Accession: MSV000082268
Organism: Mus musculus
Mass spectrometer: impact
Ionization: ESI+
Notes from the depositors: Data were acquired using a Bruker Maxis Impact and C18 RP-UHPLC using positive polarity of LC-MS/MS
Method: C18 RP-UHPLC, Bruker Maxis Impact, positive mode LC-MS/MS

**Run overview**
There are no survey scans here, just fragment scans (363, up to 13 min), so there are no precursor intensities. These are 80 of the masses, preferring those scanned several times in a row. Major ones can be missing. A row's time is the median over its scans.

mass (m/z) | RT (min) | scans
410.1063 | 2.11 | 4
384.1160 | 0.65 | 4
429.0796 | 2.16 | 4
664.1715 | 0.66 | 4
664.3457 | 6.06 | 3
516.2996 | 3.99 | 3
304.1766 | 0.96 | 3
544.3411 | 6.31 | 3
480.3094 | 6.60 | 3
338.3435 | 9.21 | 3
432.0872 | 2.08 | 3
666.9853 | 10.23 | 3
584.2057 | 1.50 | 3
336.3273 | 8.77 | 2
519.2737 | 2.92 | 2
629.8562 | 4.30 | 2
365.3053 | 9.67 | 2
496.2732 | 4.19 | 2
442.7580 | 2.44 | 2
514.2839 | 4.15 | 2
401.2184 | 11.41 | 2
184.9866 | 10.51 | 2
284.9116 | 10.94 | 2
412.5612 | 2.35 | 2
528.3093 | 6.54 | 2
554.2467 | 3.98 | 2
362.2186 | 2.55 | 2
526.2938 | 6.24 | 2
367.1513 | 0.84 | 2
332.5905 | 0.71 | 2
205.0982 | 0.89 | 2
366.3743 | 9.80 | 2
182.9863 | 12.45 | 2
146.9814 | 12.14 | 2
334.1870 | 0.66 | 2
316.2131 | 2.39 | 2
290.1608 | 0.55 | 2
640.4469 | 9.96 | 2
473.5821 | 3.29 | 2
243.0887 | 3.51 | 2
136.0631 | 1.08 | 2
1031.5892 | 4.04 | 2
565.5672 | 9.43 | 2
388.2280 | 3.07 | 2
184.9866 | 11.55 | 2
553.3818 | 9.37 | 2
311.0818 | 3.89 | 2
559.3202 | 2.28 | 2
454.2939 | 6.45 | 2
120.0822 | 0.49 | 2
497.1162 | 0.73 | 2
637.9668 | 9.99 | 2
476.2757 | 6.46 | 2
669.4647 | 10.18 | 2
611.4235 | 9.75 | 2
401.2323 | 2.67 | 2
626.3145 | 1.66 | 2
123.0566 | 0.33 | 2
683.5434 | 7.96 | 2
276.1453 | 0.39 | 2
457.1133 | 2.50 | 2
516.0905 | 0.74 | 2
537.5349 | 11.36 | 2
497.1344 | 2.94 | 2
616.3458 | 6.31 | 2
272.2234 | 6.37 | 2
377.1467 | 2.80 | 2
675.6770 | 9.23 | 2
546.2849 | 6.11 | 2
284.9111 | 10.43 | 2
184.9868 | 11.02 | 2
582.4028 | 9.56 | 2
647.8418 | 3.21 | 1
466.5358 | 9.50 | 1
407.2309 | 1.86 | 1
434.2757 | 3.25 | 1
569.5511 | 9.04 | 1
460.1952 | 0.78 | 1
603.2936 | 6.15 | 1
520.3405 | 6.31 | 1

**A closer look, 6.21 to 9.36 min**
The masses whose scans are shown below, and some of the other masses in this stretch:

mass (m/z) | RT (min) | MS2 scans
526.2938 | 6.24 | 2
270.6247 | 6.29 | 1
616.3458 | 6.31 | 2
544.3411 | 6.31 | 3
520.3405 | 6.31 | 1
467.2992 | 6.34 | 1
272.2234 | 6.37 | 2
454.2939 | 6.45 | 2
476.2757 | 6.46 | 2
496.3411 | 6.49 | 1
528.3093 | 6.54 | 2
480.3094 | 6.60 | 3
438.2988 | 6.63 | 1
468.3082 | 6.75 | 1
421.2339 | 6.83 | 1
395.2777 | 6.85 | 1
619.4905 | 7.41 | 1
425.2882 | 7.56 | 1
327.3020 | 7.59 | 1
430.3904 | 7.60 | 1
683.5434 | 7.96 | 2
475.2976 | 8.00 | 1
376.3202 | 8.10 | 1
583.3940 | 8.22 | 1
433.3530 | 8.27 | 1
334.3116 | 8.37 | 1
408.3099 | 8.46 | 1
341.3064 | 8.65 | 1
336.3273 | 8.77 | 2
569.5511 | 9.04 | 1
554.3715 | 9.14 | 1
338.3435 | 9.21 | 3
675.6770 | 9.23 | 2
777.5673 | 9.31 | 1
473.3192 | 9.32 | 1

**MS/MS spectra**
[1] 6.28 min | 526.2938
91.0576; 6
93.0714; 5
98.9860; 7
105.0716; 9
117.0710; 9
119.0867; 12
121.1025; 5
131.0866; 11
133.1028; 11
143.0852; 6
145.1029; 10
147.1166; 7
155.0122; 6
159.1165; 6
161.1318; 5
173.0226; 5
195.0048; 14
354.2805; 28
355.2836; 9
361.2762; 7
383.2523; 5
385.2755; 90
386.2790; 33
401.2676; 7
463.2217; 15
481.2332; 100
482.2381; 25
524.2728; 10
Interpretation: LPE 22:6, C27H44NO7P, [M+H]+; lysophosphatidylethanolamine by its class-specific fragments.
Assigned peaks:
- m/z 93.0714 C7H9+
- m/z 98.9860 H4O4P+
- m/z 105.0716 C8H9+
- m/z 117.0710 C9H9+
- m/z 119.0867 C9H11+
- m/z 121.1025 C9H13+
- m/z 131.0866 C10H11+
- m/z 133.1028 C10H13+
- m/z 145.1029 C11H13+
- m/z 155.0122 C3H8O5P+
- m/z 173.0226 C3H10O6P+
- m/z 361.2762 C23H37O3+
- m/z 385.2755 C25H37O3+

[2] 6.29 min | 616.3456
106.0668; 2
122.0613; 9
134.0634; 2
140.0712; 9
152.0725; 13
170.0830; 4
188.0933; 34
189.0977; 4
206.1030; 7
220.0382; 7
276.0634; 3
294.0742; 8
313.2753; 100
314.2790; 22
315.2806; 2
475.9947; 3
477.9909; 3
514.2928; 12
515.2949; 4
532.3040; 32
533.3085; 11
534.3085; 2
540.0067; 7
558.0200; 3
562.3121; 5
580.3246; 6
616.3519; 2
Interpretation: Ion C27H55NO12P+, likely [M+H]+ of C27H54NO12P; structure open. Likely class: Glycerophospholipids.
Ranked candidates for C27H54NO12P [M+H]+:
- 41% CCCCCCCCCCCCCCCC(=O)OCC(O)COP(=O)(O)OCCNCC1(O)OCC(O)C(O)C1O
- 13% CCCCCCCCCCCCCCCC(=O)OC(CO)COP(=O)(O)OCCNCC1(O)OCC(O)C(O)C1O
- 46% something else
Assigned peaks:
- m/z 122.0613 C7H8NO+
- m/z 140.0712 C7H10NO2+
- m/z 152.0725 C8H10NO2+
- m/z 188.0933 C8H14NO4+
- m/z 206.1030 C8H16NO5+
- m/z 220.0382 C7H11NO5P+
- m/z 294.0742 C10H17NO7P+
- m/z 313.2753 C19H37O3+
- m/z 580.3246 C27H51NO10P+ (2 H2O lost)
- m/z 616.3519 precursor

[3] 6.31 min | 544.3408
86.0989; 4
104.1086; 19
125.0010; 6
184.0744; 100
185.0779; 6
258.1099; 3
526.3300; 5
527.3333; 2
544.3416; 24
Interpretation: Level 3: LPC 20:4 | C28H50NO7P | [M+H]+.
Assigned peaks:
- m/z 104.1086 C5H14NO+
- m/z 125.0010 C2H6O4P+
- m/z 184.0744 C5H15NO4P+
- m/z 526.3300 C28H49NO6P+ (H2O lost)
- m/z 544.3416 precursor

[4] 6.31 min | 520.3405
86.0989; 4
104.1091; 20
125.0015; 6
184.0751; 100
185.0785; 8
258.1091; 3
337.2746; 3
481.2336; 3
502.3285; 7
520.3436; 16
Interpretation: Fragments are those of a lysophosphatidylcholine. Mass fits LPC 18:2, C26H50NO7P, as [M+H]+.
Assigned peaks:
- m/z 125.0015 C2H6O4P+
- m/z 184.0751 C5H15NO4P+
- m/z 520.3436 precursor

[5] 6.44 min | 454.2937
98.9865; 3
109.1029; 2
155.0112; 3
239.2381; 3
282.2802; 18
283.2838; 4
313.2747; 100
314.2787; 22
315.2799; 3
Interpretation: lysophosphatidylethanolamine; LPE 16:0; C21H44NO7P; [M+H]+.
Assigned peaks:
- m/z 282.2802 C18H36NO+
- m/z 313.2747 C19H37O3+

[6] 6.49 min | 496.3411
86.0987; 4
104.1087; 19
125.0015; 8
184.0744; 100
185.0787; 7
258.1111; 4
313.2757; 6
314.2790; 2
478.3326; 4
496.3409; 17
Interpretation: Lipid: LPC 16:0 (C24H50NO7P, [M+H]+).
Assigned peaks:
- m/z 104.1087 C5H14NO+
- m/z 125.0015 C2H6O4P+
- m/z 184.0744 C5H15NO4P+
- m/z 313.2757 C19H37O3+
- m/z 496.3409 precursor

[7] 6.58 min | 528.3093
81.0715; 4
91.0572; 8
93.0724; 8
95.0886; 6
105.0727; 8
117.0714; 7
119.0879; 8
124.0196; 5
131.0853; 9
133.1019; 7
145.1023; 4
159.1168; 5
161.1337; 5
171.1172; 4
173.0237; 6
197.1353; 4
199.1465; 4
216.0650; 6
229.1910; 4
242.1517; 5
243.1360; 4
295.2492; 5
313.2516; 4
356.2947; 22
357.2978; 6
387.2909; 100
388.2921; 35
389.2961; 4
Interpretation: Level 3: LPE 22:5 | C27H46NO7P | [M+H]+.
Assigned peaks:
- m/z 117.0714 C9H9+
- m/z 133.1019 C10H13+
- m/z 161.1337 C12H17+
- m/z 216.0650 C5H15NO6P+
- m/z 242.1517 C9H25NO4P+
- m/z 243.1360 C9H24O5P+
- m/z 387.2909 C25H39O3+

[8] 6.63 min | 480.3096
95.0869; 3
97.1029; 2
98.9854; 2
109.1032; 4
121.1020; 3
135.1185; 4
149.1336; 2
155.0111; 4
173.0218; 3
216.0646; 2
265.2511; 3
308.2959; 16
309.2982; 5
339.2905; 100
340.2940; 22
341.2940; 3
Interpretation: Level 3: LPE 18:1 | C23H46NO7P | [M+H]+.
Assigned peaks:
- m/z 155.0111 C3H8O5P+
- m/z 308.2959 C20H38NO+
- m/z 339.2905 C21H39O3+

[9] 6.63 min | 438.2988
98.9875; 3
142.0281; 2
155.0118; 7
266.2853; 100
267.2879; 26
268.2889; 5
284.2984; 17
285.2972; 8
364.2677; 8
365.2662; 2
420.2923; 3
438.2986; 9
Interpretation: C21H44NO6P, [M+H]+: LPE O-16:1 or an isomer (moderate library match). Compound class: ether lysophosphatidylethanolamine.
Assigned peaks:
- m/z 142.0281 C2H9NO4P+
- m/z 155.0118 C3H8O5P+
- m/z 266.2853 C18H36N+
- m/z 284.2984 C18H38NO+
- m/z 438.2986 precursor

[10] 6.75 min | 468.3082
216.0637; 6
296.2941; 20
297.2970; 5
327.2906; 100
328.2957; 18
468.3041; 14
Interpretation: LPE 17:0, C22H46NO7P, [M+H]+; lysophosphatidylethanolamine by its class-specific fragments.
Assigned peaks:
- m/z 216.0637 C5H15NO6P+
- m/z 327.2906 C20H39O3+

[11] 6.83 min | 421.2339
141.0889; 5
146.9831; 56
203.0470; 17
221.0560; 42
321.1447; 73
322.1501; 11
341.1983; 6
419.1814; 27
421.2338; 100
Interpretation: Ion C18H39NaO7P+, likely [M+Na]+ of C18H39O7P; structure open. Likely class: Organic phosphoric acids and derivatives.
Ranked candidates for C18H39O7P [M+Na]+:
- 17% Tri(butoxyethyl)phosphate, CCCCOCCOP(=O)(OCCOCCCC)OCCOCCCC
- 83% something else
Assigned peaks:
- m/z 141.0889 C6H14NaO2+
- m/z 146.9831 C2H5NaO4P+
- m/z 221.0560 C6H15NaO5P+
- m/z 321.1447 C12H27NaO6P+
- m/z 421.2338 precursor

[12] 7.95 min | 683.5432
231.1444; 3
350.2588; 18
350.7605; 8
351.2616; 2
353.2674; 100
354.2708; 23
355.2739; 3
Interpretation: Ion formula C38H76NaO8+; adduct and structure open.
Assigned peaks:
- m/z 353.2674 C19H38NaO4+

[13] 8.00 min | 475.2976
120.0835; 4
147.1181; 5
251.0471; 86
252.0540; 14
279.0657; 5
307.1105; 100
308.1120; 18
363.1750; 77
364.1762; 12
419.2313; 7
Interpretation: Ion C28H44O4P+, likely [M+H]+ of C28H43O4P; structure open. Likely class: Organic phosphoric acids and derivatives.
Assigned peaks:
- m/z 147.1181 C11H15+
- m/z 251.0471 C12H12O4P+
- m/z 307.1105 C16H20O4P+
- m/z 363.1750 C20H28O4P+

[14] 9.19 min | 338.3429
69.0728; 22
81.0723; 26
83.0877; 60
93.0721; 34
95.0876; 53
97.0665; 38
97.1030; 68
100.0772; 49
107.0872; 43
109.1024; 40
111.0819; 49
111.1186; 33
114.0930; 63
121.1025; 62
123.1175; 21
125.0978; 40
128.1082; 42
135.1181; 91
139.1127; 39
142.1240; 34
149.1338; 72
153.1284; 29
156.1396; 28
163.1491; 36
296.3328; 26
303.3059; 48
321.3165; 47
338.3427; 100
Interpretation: Ion formula C22H44NO+; adduct and structure open. Likely class: Fatty Acyls.
Assigned peaks:
- m/z 97.0665 C6H9O+
- m/z 97.1030 C7H13+
- m/z 100.0772 C5H10NO+
- m/z 107.0872 C8H11+
- m/z 109.1024 C8H13+
- m/z 111.0819 C7H11O+
- m/z 111.1186 C8H15+
- m/z 114.0930 C6H12NO+
- m/z 121.1025 C9H13+
- m/z 123.1175 C9H15+
- m/z 125.0978 C8H13O+
- m/z 128.1082 C7H14NO+
- m/z 135.1181 C10H15+
- m/z 139.1127 C9H15O+
- m/z 142.1240 C8H16NO+
- m/z 149.1338 C11H17+
- m/z 153.1284 C10H17O+
- m/z 156.1396 C9H18NO+
- m/z 163.1491 C12H19+
- m/z 296.3328 C20H42N+ (C2H2O lost)
- m/z 303.3059 C22H39+ (H2O + NH3 lost)
- m/z 321.3165 C22H41O+ (NH3 lost)
- m/z 338.3427 precursor

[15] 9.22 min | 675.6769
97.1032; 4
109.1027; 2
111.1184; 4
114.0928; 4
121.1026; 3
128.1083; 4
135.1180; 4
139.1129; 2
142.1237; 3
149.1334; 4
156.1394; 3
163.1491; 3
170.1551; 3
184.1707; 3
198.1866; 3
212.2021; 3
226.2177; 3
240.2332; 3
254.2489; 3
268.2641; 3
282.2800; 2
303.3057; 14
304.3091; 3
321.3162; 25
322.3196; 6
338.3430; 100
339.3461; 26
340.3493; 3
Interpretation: Ion formula C44H87N2O2+; adduct and structure open. Likely class: Fatty Acyls.
Assigned peaks:
- m/z 135.1180 C10H15+
- m/z 149.1334 C11H17+
- m/z 303.3057 C22H39+
- m/z 321.3162 C22H41O+
- m/z 338.3430 C22H44NO+

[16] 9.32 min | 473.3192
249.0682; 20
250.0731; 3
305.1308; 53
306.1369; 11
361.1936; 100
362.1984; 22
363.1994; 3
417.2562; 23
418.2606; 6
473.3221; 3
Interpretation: Ion C29H46O3P+, likely [M+H]+ of C29H45O3P; structure open.
Ranked candidates for C29H45O3P [M+H]+:
- 25% CC(C)(C)c1ccc(OP(C)(=O)Oc2ccc(C(C)(C)C)cc2C(C)(C)C)c(C(C)(C)C)c1
- 14% bis(2,4-ditert-butylphenyl) methyl phosphite, COP(Oc1ccc(C(C)(C)C)cc1C(C)(C)C)Oc1ccc(C(C)(C)C)cc1C(C)(C)C
- 11% Cc1cc(C(C)(C)C)c(OP(O)Oc2ccc(C(C)(C)C)cc2C(C)(C)C)c(C(C)(C)C)c1
- 50% something else
Assigned peaks:
- m/z 249.0682 C13H14O3P+
- m/z 305.1308 C17H22O3P+
- m/z 361.1936 C21H30O3P+
- m/z 417.2562 C25H38O3P+ (C4H8 lost)
- m/z 473.3221 precursor

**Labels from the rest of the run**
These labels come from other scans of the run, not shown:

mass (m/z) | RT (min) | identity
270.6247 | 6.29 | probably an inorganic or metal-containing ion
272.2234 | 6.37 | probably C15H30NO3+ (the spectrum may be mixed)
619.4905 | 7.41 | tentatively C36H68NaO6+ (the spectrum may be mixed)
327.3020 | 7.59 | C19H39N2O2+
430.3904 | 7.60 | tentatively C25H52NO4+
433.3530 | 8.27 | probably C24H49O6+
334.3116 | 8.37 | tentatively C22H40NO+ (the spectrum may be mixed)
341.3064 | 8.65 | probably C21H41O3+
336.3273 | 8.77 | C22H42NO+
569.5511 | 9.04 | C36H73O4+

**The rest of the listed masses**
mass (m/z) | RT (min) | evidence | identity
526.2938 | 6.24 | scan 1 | LPE 22:6, C27H44NO7P [M+H]+
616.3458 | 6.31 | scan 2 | probably C27H54NO12P [M+H]+
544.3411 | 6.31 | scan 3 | LPC 20:4, C28H50NO7P [M+H]+
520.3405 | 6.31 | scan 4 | LPC 18:2, C26H50NO7P [M+H]+
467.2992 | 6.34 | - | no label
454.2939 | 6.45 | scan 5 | LPE 16:0, C21H44NO7P [M+H]+
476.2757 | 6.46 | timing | probably [M+Na]+ of the molecule that gives 454.2939 (LPE 16:0)
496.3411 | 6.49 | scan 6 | LPC 16:0, C24H50NO7P [M+H]+
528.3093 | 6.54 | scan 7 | LPE 22:5, C27H46NO7P [M+H]+
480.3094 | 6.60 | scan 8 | LPE 18:1, C23H46NO7P [M+H]+
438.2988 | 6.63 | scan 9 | tentatively LPE O-16:1 or an isomer, C21H44NO6P [M+H]+
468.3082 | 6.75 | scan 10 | LPE 17:0, C22H46NO7P [M+H]+
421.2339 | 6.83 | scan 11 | probably C18H39O7P [M+Na]+
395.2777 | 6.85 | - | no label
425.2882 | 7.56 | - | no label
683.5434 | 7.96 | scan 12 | C38H76NaO8+
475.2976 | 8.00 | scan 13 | probably C28H43O4P [M+H]+
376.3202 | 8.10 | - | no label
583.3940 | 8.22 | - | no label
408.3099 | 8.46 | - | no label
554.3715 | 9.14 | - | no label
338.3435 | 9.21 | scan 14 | C22H44NO+
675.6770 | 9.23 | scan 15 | C44H87N2O2+
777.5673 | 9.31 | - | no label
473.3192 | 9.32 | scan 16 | probably C29H45O3P [M+H]+

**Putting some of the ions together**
- At 6.45 min, 2 masses probably come from one molecule, LPE 16:0 (C21H44NO7P): 454.2939 [M+H]+ and 476.2757 [M+Na]+.